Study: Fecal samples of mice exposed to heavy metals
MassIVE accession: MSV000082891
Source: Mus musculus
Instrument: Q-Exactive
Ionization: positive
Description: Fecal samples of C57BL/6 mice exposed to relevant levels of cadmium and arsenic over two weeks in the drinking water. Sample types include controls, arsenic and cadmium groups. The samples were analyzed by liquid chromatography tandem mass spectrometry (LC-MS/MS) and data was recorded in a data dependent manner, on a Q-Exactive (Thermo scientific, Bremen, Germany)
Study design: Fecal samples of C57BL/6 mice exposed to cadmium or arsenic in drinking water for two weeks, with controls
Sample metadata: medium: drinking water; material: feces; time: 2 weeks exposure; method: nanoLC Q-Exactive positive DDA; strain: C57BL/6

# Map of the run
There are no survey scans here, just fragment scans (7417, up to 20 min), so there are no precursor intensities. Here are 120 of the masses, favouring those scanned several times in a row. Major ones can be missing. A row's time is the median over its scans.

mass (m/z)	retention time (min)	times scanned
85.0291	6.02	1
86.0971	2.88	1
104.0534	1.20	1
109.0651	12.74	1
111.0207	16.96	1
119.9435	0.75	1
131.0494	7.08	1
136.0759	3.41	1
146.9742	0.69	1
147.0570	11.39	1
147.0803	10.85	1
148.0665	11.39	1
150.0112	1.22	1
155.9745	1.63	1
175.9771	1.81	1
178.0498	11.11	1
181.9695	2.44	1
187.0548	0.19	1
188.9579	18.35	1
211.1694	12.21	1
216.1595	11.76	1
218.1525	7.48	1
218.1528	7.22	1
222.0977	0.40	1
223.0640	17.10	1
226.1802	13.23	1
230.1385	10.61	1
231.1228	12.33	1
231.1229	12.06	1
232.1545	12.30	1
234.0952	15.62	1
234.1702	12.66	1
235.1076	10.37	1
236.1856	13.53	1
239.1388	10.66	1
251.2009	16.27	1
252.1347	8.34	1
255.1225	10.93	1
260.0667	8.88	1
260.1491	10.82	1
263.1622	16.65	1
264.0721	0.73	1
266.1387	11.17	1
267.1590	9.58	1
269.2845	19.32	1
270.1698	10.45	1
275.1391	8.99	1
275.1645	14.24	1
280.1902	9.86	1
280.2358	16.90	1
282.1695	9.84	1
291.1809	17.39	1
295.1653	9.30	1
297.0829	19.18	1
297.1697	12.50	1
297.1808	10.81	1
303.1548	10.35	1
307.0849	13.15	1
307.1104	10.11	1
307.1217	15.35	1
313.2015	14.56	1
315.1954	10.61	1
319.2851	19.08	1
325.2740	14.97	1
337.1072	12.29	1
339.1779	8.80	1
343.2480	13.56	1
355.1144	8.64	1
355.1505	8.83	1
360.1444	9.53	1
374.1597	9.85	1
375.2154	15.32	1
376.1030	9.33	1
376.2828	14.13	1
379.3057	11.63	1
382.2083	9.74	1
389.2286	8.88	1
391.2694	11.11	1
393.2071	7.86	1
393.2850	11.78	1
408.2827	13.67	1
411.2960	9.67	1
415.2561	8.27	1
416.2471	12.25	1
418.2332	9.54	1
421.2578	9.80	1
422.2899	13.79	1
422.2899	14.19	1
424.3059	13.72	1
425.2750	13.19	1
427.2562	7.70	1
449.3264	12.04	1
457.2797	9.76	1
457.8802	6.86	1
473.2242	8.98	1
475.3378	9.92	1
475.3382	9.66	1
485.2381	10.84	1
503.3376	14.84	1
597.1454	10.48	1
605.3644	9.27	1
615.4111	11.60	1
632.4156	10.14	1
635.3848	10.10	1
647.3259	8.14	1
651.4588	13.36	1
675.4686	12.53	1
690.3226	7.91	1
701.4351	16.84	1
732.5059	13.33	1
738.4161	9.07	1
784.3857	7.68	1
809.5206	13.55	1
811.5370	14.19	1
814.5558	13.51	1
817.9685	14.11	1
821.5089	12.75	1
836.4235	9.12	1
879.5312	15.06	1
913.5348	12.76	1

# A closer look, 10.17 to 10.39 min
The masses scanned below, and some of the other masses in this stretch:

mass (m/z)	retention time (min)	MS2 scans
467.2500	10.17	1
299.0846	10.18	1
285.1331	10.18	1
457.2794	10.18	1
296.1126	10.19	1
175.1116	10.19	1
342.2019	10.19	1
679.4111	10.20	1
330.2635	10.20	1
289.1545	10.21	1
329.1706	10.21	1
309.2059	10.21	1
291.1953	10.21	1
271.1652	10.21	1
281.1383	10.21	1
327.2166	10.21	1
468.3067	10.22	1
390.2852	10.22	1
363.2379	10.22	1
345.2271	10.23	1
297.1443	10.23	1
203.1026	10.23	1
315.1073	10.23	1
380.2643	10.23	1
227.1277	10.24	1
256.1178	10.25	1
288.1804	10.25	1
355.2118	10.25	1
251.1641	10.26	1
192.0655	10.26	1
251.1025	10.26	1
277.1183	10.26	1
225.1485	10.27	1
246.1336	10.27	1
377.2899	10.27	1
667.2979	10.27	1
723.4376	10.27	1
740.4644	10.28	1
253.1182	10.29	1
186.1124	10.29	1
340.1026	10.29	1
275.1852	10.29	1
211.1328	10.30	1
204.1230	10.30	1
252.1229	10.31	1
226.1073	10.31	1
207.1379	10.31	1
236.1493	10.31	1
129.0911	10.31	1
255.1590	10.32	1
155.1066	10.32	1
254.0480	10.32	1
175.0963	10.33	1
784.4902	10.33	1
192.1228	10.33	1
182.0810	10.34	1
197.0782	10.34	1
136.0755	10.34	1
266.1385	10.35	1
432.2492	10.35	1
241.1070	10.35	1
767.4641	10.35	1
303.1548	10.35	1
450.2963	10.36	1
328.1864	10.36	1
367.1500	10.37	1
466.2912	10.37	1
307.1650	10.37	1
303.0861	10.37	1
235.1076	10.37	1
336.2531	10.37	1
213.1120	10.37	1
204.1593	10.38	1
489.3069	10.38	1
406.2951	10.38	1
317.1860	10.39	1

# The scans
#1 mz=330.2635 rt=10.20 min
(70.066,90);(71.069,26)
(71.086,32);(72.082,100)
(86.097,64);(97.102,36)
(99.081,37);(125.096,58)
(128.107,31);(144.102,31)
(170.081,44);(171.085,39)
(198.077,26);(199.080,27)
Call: Best ion formula, uncertain: C18H36NO4+.
Annotated peaks: 70.066 C4H8N+; 71.086 C5H11+; 72.082 C4H10N+; 86.097 C5H12N+; 97.102 C7H13+; 99.081 C6H11O+; 125.096 C8H13O+; 128.107 C7H14NO+; 144.102 C7H14NO2+; 170.081 C8H12NO3+

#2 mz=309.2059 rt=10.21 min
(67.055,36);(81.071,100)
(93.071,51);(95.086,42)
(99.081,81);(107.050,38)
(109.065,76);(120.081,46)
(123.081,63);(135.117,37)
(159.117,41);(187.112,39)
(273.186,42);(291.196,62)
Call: Formula only (level 4): ion C18H29O4+; adduct uncertain.
Annotated peaks: 67.055 C5H7+; 81.071 C6H9+; 93.071 C7H9+; 95.086 C7H11+; 99.081 C6H11O+; 107.050 C7H7O+; 109.065 C7H9O+; 123.081 C8H11O+; 135.117 C10H15+; 159.117 C12H15+; 273.186 C18H25O2+ (2 H2O lost); 291.196 C18H27O3+ (H2O lost)

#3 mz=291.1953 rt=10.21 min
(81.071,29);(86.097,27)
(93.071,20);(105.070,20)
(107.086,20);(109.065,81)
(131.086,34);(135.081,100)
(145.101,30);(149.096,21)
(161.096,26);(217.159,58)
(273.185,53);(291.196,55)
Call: Precursor loses H2O to 273.185. Fragments with one fitting formula: 145.101 C11H13+, 131.086 C10H11+, 107.086 C8H11+, 105.070 C8H9+, 93.071 C7H9+, 86.097 C5H12N+, 81.071 C6H9+.

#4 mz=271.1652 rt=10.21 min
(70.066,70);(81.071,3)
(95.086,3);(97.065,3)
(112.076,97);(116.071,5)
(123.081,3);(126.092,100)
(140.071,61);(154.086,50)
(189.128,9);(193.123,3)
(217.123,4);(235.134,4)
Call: Likely formula C13H22N2O4 ([M+H]+, ion C13H23N2O4+). Class: Carboxylic acids and derivatives.
Annotated peaks: 70.066 C4H8N+; 112.076 C6H10NO+; 116.071 C5H10NO2+; 126.092 C7H12NO+; 140.071 C7H10NO2+; 154.086 C8H12NO2+

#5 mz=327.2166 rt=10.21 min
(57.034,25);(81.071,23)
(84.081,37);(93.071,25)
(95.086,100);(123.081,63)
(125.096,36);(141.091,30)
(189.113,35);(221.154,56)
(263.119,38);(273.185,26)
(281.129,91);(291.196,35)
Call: Precursor loses 2 H2O to 291.196, 3 H2O to 273.185. Fragments with one fitting formula: 95.086 C7H11+, 93.071 C7H9+, 84.081 C5H10N+, 81.071 C6H9+, 57.034 C3H5O+.

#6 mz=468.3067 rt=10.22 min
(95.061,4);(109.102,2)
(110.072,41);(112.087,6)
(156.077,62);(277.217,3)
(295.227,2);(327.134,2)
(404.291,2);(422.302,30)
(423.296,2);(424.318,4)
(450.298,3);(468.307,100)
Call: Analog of *NC(Cc1cnc[nH]1)C(=O)O with * = one 13:1 alkyl chain; mass difference +132.0423, +C5H8O4. So [M+H]+ of C24H41N3O6. The link is tentative.
Annotated peaks: 95.061 C5H7N2+; 110.072 C5H8N3+; 112.087 C5H10N3+; 156.077 C6H10N3O2+; 422.302 C23H40N3O4+ (CH2O2 lost); 424.318 C23H42N3O4+ (CO2 lost); 468.307 C24H42N3O6+ (precursor)

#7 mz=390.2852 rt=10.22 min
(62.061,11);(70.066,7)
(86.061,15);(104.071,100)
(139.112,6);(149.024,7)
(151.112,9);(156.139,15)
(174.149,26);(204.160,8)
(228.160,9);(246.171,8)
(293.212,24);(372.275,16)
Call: Best ion formula, uncertain: C20H40NO6+. A better scan would help confirm this.
Annotated peaks: 62.061 C2H8NO+; 70.066 C4H8N+; 86.061 C4H8NO+; 104.071 C4H10NO2+; 139.112 C9H15O+; 149.024 C8H5O3+; 151.112 C10H15O+; 156.139 C9H18NO+; 174.149 C9H20NO2+; 204.160 C10H22NO3+; 228.160 C12H22NO3+; 246.171 C12H24NO4+; 293.212 C18H29O3+; 372.275 C20H38NO5+ (H2O lost)

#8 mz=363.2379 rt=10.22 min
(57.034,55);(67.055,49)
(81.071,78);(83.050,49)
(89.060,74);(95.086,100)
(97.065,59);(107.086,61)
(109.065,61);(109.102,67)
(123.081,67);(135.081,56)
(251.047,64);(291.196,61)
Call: Best ion formula, uncertain: C18H35O7+.
Annotated peaks: 57.034 C3H5O+; 67.055 C5H7+; 81.071 C6H9+; 83.050 C5H7O+; 89.060 C4H9O2+; 95.086 C7H11+; 97.065 C6H9O+; 107.086 C8H11+; 109.065 C7H9O+; 109.102 C8H13+; 123.081 C8H11O+; 135.081 C9H11O+; 291.196 C18H27O3+

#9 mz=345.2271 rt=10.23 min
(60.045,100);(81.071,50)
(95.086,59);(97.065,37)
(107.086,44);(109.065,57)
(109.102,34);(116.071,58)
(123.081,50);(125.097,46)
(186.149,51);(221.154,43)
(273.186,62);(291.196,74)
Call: Precursor loses 3 H2O to 291.196. Fragments with one fitting formula: 116.071 C5H10NO2+, 109.102 C8H13+, 107.086 C8H11+, 95.086 C7H11+, 81.071 C6H9+, 60.045 C2H6NO+.

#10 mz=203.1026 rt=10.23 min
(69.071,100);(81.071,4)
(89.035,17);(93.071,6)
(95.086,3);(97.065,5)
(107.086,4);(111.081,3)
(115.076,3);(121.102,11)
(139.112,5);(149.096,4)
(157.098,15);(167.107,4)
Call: Likely formula C8H14N2O4 ([M+H]+, ion C8H15N2O4+).
Annotated peaks: 69.071 C5H9+; 81.071 C6H9+; 89.035 C2H5N2O2+; 93.071 C7H9+; 97.065 C6H9O+; 157.098 C7H13N2O2+ (CH2O2 lost)
Ranked candidates for C8H14N2O4 [M+H]+: 15% CCC(C)C(NC(=O)C(N)=O)C(=O)O (in silico); 85% not listed

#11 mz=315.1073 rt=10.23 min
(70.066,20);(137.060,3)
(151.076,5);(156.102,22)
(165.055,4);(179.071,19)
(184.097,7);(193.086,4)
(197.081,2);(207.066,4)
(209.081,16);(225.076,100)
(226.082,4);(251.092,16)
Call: Precursor loses CH2O2 + H2O to 251.092. Fragments with one fitting formula: 70.066 C4H8N+.

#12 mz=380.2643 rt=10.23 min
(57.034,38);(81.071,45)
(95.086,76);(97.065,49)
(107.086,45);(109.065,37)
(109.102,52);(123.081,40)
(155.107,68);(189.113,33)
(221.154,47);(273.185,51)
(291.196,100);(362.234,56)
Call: Likely formula C18H34O7 ([M+NH4]+, ion C18H38NO7+).
Annotated peaks: 57.034 C3H5O+; 81.071 C6H9+; 95.086 C7H11+; 97.065 C6H9O+; 107.086 C8H11+; 109.065 C7H9O+; 109.102 C8H13+; 123.081 C8H11O+; 155.107 C9H15O2+; 189.113 C9H17O4+; 291.196 C18H27O3+

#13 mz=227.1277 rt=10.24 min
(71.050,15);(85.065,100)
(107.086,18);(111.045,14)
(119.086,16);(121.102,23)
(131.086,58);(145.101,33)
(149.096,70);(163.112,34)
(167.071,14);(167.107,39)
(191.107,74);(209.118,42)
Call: [M+H]+ of C12H18O4; probably 12-hydroxyjasmonic acid, O=C(O)CC1CCC(=O)C1CC=CCCO or a near isomer. Class: Fatty Acyls.
Annotated peaks: 71.050 C4H7O+; 85.065 C5H9O+; 107.086 C8H11+; 111.045 C6H7O2+; 119.086 C9H11+; 121.102 C9H13+; 131.086 C10H11+; 145.101 C11H13+; 149.096 C10H13O+ (C2H6O3 lost); 163.112 C11H15O+ (CH2O2 + H2O lost); 167.071 C9H11O3+ (C3H8O lost); 167.107 C10H15O2+ (C2H4O2 lost); 191.107 C12H15O2+ (2 H2O lost); 209.118 C12H17O3+ (H2O lost)
Ranked candidates for C12H18O4 [M+H]+: 44% 12-hydroxyjasmonic acid, O=C(O)CC1CCC(=O)C1CC=CCCO; 3% 5-[2-(5-acetyloxolan-2-yl)ethyl]oxolan-2-one, CC(=O)C1CCC(CCC2CCC(=O)O2)O1; 53% not listed

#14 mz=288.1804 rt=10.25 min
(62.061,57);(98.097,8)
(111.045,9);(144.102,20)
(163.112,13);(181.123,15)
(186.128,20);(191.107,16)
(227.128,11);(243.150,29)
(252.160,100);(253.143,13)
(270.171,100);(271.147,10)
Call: Likely formula C14H25NO5 ([M+H]+, ion C14H26NO5+).
Annotated peaks: 62.061 C2H8NO+; 98.097 C6H12N+; 111.045 C6H7O2+; 144.102 C7H14NO2+; 163.112 C11H15O+; 181.123 C11H17O2+; 186.128 C13H16N+; 191.107 C12H15O2+; 227.128 C12H19O4+ (C2H7NO lost); 252.160 C14H22NO3+ (2 H2O lost); 253.143 C14H21O4+ (H2O + NH3 lost); 270.171 C14H24NO4+ (H2O lost)
Ranked candidates for C14H25NO5 [M+H]+: 16% O=C(O)CCCCCCCC(=O)CCC(=O)NCCO; 84% not listed

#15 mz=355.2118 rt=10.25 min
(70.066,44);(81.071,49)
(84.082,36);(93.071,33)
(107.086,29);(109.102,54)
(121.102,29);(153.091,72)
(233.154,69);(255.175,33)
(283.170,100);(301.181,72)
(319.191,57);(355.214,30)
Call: Precursor loses 2 H2O to 319.191, 3 H2O to 301.181. Fragments with one fitting formula: 121.102 C9H13+, 109.102 C8H13+, 107.086 C8H11+, 93.071 C7H9+, 84.082 C5H10N+, 81.071 C6H9+, 70.066 C4H8N+. Ranked ion formulas (unconfirmed): C20H27N4O2+ 0.38.

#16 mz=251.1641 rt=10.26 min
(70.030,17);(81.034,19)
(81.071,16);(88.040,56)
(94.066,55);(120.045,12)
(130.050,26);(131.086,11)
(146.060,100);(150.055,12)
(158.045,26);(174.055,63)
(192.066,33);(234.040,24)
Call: Best ion formula, uncertain: C15H23O3+. A better scan would help confirm this. Some main peaks are unassigned, so the spectrum may be mixed.

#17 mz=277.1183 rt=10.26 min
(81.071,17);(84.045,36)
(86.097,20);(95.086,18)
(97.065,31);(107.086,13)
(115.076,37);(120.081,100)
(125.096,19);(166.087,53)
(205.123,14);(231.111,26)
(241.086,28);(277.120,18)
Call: Likely formula C14H16N2O4 ([M+H]+, ion C14H17N2O4+). Class: Carboxylic acids and derivatives.
Annotated peaks: 81.071 C6H9+; 84.045 C4H6NO+; 86.097 C5H12N+; 95.086 C7H11+; 97.065 C6H9O+; 107.086 C8H11+; 115.076 C6H11O2+; 120.081 C8H10N+; 125.096 C8H13O+; 166.087 C9H12NO2+; 205.123 C13H17O2+ (CN2O2 lost); 277.120 C14H17N2O4+ (precursor)

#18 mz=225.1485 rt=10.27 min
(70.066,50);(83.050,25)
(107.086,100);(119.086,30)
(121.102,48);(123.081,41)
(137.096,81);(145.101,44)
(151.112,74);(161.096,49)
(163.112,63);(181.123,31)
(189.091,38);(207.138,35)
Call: Precursor loses H2O to 207.138. Fragments with one fitting formula: 121.102 C9H13+, 119.086 C9H11+, 107.086 C8H11+, 83.050 C5H7O+.

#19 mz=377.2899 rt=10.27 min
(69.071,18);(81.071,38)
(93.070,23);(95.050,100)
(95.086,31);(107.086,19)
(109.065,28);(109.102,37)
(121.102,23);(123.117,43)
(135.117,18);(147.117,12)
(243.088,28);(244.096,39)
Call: Fragments with one fitting formula: 147.117 C11H15+, 135.117 C10H15+, 123.117 C9H15+, 121.102 C9H13+, 109.102 C8H13+, 107.086 C8H11+, 95.086 C7H11+, 93.070 C7H9+, 81.071 C6H9+, 69.071 C5H9+.

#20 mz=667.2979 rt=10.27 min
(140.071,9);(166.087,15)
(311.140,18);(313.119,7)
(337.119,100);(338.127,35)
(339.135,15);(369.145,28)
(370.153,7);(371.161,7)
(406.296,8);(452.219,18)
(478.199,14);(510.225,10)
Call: Likely formula C34H42N4O10 ([M+H]+, ion C34H43N4O10+).
Annotated peaks: 140.071 C7H10NO2+; 166.087 C9H12NO2+; 311.140 C18H19N2O3+; 313.119 C17H17N2O4+; 337.119 C19H17N2O4+; 338.127 C16H20NO7+; 339.135 C19H19N2O4+; 369.145 C20H21N2O5+; 370.153 C17H24NO8+; 371.161 C20H23N2O5+; 452.219 C25H30N3O5+; 478.199 C26H28N3O6+; 510.225 C27H32N3O7+

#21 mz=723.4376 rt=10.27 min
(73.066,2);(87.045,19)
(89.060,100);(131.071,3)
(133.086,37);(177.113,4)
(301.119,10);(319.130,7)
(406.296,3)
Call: [M+H]+ of C32H66O17, probably HO-PEG16-OH, OCCOCCOCCOCCOCCOCCOCCOCCOCCOCCOCCOCCOCCOCCOCCOCCO. Class: Organooxygen compounds.
Annotated peaks: 87.045 C4H7O2+; 89.060 C4H9O2+ (piece *CCOCCO); 133.086 C6H13O3+ (piece *CCOCCOCCO)
Ranked candidates for C32H66O17 [M+H]+: 75% HO-PEG16-OH, OCCOCCOCCOCCOCCOCCOCCOCCOCCOCCOCCOCCOCCOCCOCCOCCO; 25% not listed

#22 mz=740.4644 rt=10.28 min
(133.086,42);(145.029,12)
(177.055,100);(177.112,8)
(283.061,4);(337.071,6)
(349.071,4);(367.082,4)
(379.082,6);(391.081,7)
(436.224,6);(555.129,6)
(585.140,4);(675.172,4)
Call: [M+NH4]+ of C32H66O17, probably HO-PEG16-OH, OCCOCCOCCOCCOCCOCCOCCOCCOCCOCCOCCOCCOCCOCCOCCOCCO. Class: Organooxygen compounds. A better scan would help confirm this.
Annotated peaks: 133.086 C6H13O3+ (piece *CCOCCOCCO); 145.029 C9H5O2+; 177.055 C10H9O3+; 177.112 C8H17O4+ (piece *CCOCCOCCOCCO)
Ranked candidates for C32H66O17 [M+NH4]+: 76% HO-PEG16-OH, OCCOCCOCCOCCOCCOCCOCCOCCOCCOCCOCCOCCOCCOCCOCCOCCO; 24% not listed

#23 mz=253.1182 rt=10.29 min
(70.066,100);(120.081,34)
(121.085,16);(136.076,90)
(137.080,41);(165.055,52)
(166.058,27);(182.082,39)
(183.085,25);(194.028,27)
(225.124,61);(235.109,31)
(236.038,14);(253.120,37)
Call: Likely formula C12H16N2O4 ([M+H]+, ion C12H17N2O4+). Class: Carboxylic acids and derivatives.
Annotated peaks: 70.066 C4H8N+; 120.081 C8H10N+; 136.076 C8H10NO+; 165.055 C9H9O3+ (C3H8N2O lost); 182.082 C9H12NO3+ (C3H5NO lost); 225.124 C11H17N2O3+ (CO lost); 235.109 C12H15N2O3+ (H2O lost); 253.120 C12H17N2O4+ (precursor)
Ranked candidates for C12H16N2O4 [M+H]+: 38% CC(N)C(=O)NC(Cc1ccc(O)cc1)C(=O)O; 7% H-Beta-Ala-Tyr-OH, NCCC(=O)NC(Cc1ccc(O)cc1)C(=O)O; 6% CNCC(=O)NC(Cc1ccc(O)cc1)C(=O)O; 49% not listed

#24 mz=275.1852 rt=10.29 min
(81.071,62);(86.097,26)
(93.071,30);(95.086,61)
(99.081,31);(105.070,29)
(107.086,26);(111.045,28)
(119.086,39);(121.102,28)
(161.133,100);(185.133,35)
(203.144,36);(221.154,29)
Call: Precursor loses 3 H2O to 221.154. Fragments with one fitting formula: 121.102 C9H13+, 107.086 C8H11+, 105.070 C8H9+, 95.086 C7H11+, 93.071 C7H9+, 86.097 C5H12N+, 81.071 C6H9+.

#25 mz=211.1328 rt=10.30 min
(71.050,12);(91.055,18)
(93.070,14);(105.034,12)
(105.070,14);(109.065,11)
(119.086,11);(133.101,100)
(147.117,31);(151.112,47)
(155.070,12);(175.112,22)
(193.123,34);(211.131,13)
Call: Level 2: Jasmonic acid | C12H18O3 | [M+H]+ | CCC=CCC1C(=O)CCC1CC(=O)O. Compound class: Fatty Acyls.
Annotated peaks: 71.050 C4H7O+; 91.055 C7H7+; 93.070 C7H9+; 105.070 C8H9+; 109.065 C7H9O+; 119.086 C9H11+ (C3H8O3 lost); 133.101 C10H13+ (C2H6O3 lost); 147.117 C11H15+ (CH2O2 + H2O lost); 151.112 C10H15O+ (piece *C1CCC(=O)C1CC=CCC); 155.070 C8H11O3+ (piece *CC1C(=O)CCC1CC(=O)O); 175.112 C12H15O+ (2 H2O lost); 193.123 C12H17O2+ (H2O lost)

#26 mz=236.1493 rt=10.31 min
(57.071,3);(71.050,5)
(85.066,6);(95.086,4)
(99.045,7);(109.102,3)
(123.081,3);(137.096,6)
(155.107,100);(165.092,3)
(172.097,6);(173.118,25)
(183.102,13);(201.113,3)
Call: Best ion formula, uncertain: C10H22NO5+.
Annotated peaks: 71.050 C4H7O+; 85.066 C5H9O+; 95.086 C7H11+; 99.045 C5H7O2+; 137.096 C9H13O+; 155.107 C9H15O2+; 172.097 C8H14NO3+; 173.118 C9H17O3+ (CH5NO2 lost); 183.102 C10H15O3+ (2 H2O + NH3 lost)

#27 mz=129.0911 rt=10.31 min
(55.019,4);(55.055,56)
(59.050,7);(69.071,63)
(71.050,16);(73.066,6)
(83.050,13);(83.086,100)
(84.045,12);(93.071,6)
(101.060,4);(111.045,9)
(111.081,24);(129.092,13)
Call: Likely formula C7H12O2 ([M+H]+, ion C7H13O2+).
Annotated peaks: 55.019 C3H3O+ (C4H10O lost); 55.055 C4H7+ (C3H6O2 lost); 59.050 C3H7O+ (C4H6O lost); 69.071 C5H9+ (C2H4O2 lost); 71.050 C4H7O+ (C3H6O lost); 73.066 C4H9O+ (C3H4O lost); 83.050 C5H7O+ (C2H6O lost); 83.086 C6H11+ (CH2O2 lost); 93.071 C7H9+ (2 H2O lost); 101.060 C5H9O2+ (C2H4 lost); 111.081 C7H11O+ (H2O lost); 129.092 C7H13O2+ (precursor)

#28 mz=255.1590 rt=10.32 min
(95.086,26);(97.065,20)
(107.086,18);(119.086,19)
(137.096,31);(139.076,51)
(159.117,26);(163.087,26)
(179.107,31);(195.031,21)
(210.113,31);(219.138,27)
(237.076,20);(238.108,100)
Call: Best ion formula, uncertain: C14H23O4+.
Annotated peaks: 95.086 C7H11+; 97.065 C6H9O+; 107.086 C8H11+; 119.086 C9H11+; 137.096 C9H13O+; 139.076 C8H11O2+; 159.117 C12H15+; 179.107 C11H15O2+ (C3H8O2 lost); 219.138 C14H19O2+ (2 H2O lost)

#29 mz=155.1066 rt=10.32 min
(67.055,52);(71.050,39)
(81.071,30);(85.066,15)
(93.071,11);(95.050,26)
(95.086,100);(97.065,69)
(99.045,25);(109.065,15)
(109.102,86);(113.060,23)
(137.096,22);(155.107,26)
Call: The ion is C9H15O2+.
Annotated peaks: 67.055 C5H7+ (C4H8O2 lost); 71.050 C4H7O+ (C5H8O lost); 81.071 C6H9+ (C3H6O2 lost); 85.066 C5H9O+ (C4H6O lost); 93.071 C7H9+ (C2H6O2 lost); 95.050 C6H7O+ (C3H8O lost); 95.086 C7H11+ (C2H4O2 lost); 97.065 C6H9O+ (C3H6O lost); 99.045 C5H7O2+ (C4H8 lost); 109.065 C7H9O+ (C2H6O lost); 109.102 C8H13+ (CH2O2 lost); 113.060 C6H9O2+ (C3H6 lost); 137.096 C9H13O+ (H2O lost); 155.107 C9H15O2+ (precursor)

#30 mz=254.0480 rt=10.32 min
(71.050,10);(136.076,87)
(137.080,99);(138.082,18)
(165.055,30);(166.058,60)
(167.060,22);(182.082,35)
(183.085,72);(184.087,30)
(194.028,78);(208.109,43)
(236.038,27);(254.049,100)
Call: Reads as metal adduct ion.

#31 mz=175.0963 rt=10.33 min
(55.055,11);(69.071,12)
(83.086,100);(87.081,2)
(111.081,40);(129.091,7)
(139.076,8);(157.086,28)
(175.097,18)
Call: Putatively Suberic acid (C8H14O4, [M+H]+): C(CCCCC(=O)O)CC(=O)O. Belongs to Lipids and lipid-like molecules > Fatty Acyls.
Annotated peaks: 55.055 C4H7+; 69.071 C5H9+; 83.086 C6H11+ (C2H4O4 lost); 87.081 C5H11O+ (C3H4O3 lost); 111.081 C7H11O+ (CH2O2 + H2O lost); 129.091 C7H13O2+ (CH2O2 lost); 139.076 C8H11O2+ (2 H2O lost); 157.086 C8H13O3+ (H2O lost); 175.097 C8H15O4+ (precursor)

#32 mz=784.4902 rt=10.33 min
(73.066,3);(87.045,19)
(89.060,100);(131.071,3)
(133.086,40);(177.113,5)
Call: [M+NH4]+ of C34H70O18, probably HO-PEG17-OH, OCCOCCOCCOCCOCCOCCOCCOCCOCCOCCOCCOCCOCCOCCOCCOCCOCCO. Class: Organooxygen compounds.
Annotated peaks: 87.045 C4H7O2+; 89.060 C4H9O2+ (piece *CCOCCO); 133.086 C6H13O3+ (piece *CCOCCOCCO); 177.113 C8H17O4+ (piece *CCOCCOCCOCCO)
Ranked candidates for C34H70O18 [M+NH4]+: 87% HO-PEG17-OH, OCCOCCOCCOCCOCCOCCOCCOCCOCCOCCOCCOCCOCCOCCOCCOCCOCCO; 13% not listed

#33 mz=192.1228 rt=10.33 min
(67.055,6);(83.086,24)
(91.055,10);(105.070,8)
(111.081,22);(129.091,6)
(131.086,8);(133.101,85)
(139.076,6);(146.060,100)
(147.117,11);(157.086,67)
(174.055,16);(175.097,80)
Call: Comes out with scan 31, and the two masses fit one molecule, C8H14O4, as [M+H]+ there and [M+NH4]+ here. The ion is then C8H18NO4+.

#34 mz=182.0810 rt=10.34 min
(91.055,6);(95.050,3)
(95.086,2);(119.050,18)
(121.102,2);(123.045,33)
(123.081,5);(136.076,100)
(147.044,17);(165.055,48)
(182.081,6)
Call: C9H11NO3, seen as [M+H]+. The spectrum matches Tyrosine, NC(Cc1ccc(O)cc1)C(=O)O (MSI level 2). Regioisomers cannot be ruled out by MS2. (Carboxylic acids and derivatives).
Annotated peaks: 91.055 C7H7+ (C2H5NO3 lost); 95.050 C6H7O+ (C3H5NO2 lost); 119.050 C8H7O+ (CH5NO2 lost); 123.045 C7H7O2+ (C2H5NO lost); 136.076 C8H10NO+ (CH2O2 lost); 147.044 C9H7O2+ (H2O + NH3 lost); 165.055 C9H9O3+ (NH3 lost); 182.081 C9H12NO3+ (precursor)

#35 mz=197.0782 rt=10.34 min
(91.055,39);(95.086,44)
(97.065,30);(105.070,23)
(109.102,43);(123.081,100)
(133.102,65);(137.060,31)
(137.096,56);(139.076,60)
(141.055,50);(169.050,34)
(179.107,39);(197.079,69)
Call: Elutes with scan 31, and the two masses fit one molecule, C8H14O4, as [M+H]+ there and [M+Na]+ here. The ion is then C8H14NaO4+.
Annotated peaks: 91.055 C7H7+; 95.086 C7H11+; 97.065 C6H9O+; 105.070 C8H9+; 123.081 C8H11O+; 137.060 C8H9O2+; 139.076 C8H11O2+; 141.055 C7H9O3+; 197.079 C8H14NaO4+ (precursor)

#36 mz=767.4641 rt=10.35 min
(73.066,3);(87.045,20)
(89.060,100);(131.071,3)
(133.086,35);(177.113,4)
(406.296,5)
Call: Elutes with scan 32, and together they fit one molecule, C34H70O18, as [M+NH4]+ there and [M+H]+ here. [M+H]+ of C34H70O18, probably HO-PEG17-OH, OCCOCCOCCOCCOCCOCCOCCOCCOCCOCCOCCOCCOCCOCCOCCOCCOCCO. Class: Organooxygen compounds.
Annotated peaks: 87.045 C4H7O2+; 89.060 C4H9O2+ (piece *CCOCCO); 133.086 C6H13O3+ (piece *CCOCCOCCO)
Ranked candidates for C34H70O18 [M+H]+: 80% HO-PEG17-OH, OCCOCCOCCOCCOCCOCCOCCOCCOCCOCCOCCOCCOCCOCCOCCOCCOCCO; 20% not listed

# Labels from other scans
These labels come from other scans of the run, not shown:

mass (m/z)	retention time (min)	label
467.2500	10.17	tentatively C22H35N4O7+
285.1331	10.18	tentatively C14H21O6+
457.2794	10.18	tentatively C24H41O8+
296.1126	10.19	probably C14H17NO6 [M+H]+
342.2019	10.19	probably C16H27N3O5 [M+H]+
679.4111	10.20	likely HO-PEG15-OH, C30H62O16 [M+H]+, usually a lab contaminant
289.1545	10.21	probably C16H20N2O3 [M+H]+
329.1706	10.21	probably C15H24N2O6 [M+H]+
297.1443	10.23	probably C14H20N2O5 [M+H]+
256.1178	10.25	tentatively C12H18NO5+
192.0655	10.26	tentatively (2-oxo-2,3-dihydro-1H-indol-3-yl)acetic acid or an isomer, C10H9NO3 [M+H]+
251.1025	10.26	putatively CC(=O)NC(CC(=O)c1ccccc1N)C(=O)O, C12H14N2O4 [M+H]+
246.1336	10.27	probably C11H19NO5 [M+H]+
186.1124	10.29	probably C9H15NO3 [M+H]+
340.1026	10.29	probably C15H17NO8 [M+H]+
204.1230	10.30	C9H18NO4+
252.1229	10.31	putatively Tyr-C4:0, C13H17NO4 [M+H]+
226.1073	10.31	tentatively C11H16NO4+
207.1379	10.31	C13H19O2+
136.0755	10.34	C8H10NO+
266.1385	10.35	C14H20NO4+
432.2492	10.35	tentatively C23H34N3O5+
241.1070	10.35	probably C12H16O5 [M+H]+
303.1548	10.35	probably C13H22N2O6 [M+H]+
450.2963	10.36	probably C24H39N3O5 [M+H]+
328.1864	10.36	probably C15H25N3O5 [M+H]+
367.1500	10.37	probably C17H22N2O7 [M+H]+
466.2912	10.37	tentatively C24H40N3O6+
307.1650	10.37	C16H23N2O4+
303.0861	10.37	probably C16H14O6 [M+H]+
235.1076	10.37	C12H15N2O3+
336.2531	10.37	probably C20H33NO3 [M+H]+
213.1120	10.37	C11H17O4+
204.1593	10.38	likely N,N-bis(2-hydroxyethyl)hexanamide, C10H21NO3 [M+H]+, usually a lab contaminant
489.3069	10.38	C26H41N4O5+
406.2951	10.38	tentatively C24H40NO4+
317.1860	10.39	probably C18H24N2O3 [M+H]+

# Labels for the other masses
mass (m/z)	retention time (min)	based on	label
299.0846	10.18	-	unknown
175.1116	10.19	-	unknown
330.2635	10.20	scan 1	tentatively C18H36NO4+
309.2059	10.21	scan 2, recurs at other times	C18H29O4+ (perhaps background, or a peak's tail)
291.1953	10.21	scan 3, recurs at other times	unknown (perhaps background, or a peak's tail)
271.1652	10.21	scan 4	probably C13H22N2O4 [M+H]+
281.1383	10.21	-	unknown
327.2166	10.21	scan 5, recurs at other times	unknown (perhaps background, or a peak's tail)
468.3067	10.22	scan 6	probably C24H41N3O6 [M+H]+
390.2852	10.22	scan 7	tentatively C20H40NO6+
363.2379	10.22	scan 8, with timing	probably [M+H]+ of the molecule that gives 380.2643 (C18H34O7)
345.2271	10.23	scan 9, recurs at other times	unknown (perhaps background, or a peak's tail)
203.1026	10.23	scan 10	probably C8H14N2O4 [M+H]+
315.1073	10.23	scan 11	unknown
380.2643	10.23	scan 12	probably C18H34O7 [M+NH4]+
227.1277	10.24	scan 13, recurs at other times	likely 12-hydroxyjasmonic acid or an isomer, C12H18O4 [M+H]+ (perhaps background, or a peak's tail)
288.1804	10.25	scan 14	probably C14H25NO5 [M+H]+
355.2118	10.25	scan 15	unknown
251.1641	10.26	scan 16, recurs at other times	tentatively C15H23O3+ (the spectrum may be mixed) (perhaps background, or a peak's tail)
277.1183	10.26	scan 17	probably C14H16N2O4 [M+H]+
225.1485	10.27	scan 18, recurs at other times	unknown (perhaps background, or a peak's tail)
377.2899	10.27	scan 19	unknown
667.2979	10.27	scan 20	probably C34H42N4O10 [M+H]+
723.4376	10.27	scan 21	likely HO-PEG16-OH, C32H66O17 [M+H]+, usually a lab contaminant
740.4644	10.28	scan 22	likely HO-PEG16-OH, C32H66O17 [M+NH4]+, usually a lab contaminant
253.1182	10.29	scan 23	probably C12H16N2O4 [M+H]+
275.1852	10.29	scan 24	unknown
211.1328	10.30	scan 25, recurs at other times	putatively Jasmonic acid, C12H18O3 [M+H]+ (perhaps background, or a peak's tail)
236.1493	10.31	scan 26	tentatively C10H22NO5+
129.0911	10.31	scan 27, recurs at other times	probably C7H12O2 [M+H]+ (perhaps background, or a peak's tail)
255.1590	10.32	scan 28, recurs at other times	tentatively C14H23O4+ (perhaps background, or a peak's tail)
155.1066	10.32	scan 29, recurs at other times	C9H15O2+ (perhaps background, or a peak's tail)
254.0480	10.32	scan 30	probably a metal adduct ion
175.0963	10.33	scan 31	putatively Suberic acid, C8H14O4 [M+H]+
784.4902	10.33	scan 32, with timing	probably [M+NH4]+ of the molecule that gives 767.4641 (likely HO-PEG17-OH), usually a lab contaminant
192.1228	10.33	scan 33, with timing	probably [M+NH4]+ of the molecule that gives 175.0963 (putatively Suberic acid)
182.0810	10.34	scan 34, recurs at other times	putatively Tyrosine, C9H11NO3 [M+H]+ (perhaps background, or a peak's tail)
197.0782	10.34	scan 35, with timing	probably [M+Na]+ of the molecule that gives 175.0963 (putatively Suberic acid)
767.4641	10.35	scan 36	likely HO-PEG17-OH, C34H70O18 [M+H]+, usually a lab contaminant

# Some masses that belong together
- At 10.23 min, 2 masses probably come from one molecule, C18H34O7: 380.2643 [M+NH4]+ and 363.2379 [M+H]+.
- At 10.33 min, 3 masses probably come from one molecule, putatively Suberic acid (C8H14O4): 175.0963 [M+H]+, 197.0782 [M+Na]+ and 192.1228 [M+NH4]+.
- At 10.35 min, 2 masses probably come from one molecule, likely HO-PEG17-OH (C34H70O18), usually a lab contaminant: 767.4641 [M+H]+ and 784.4902 [M+NH4]+.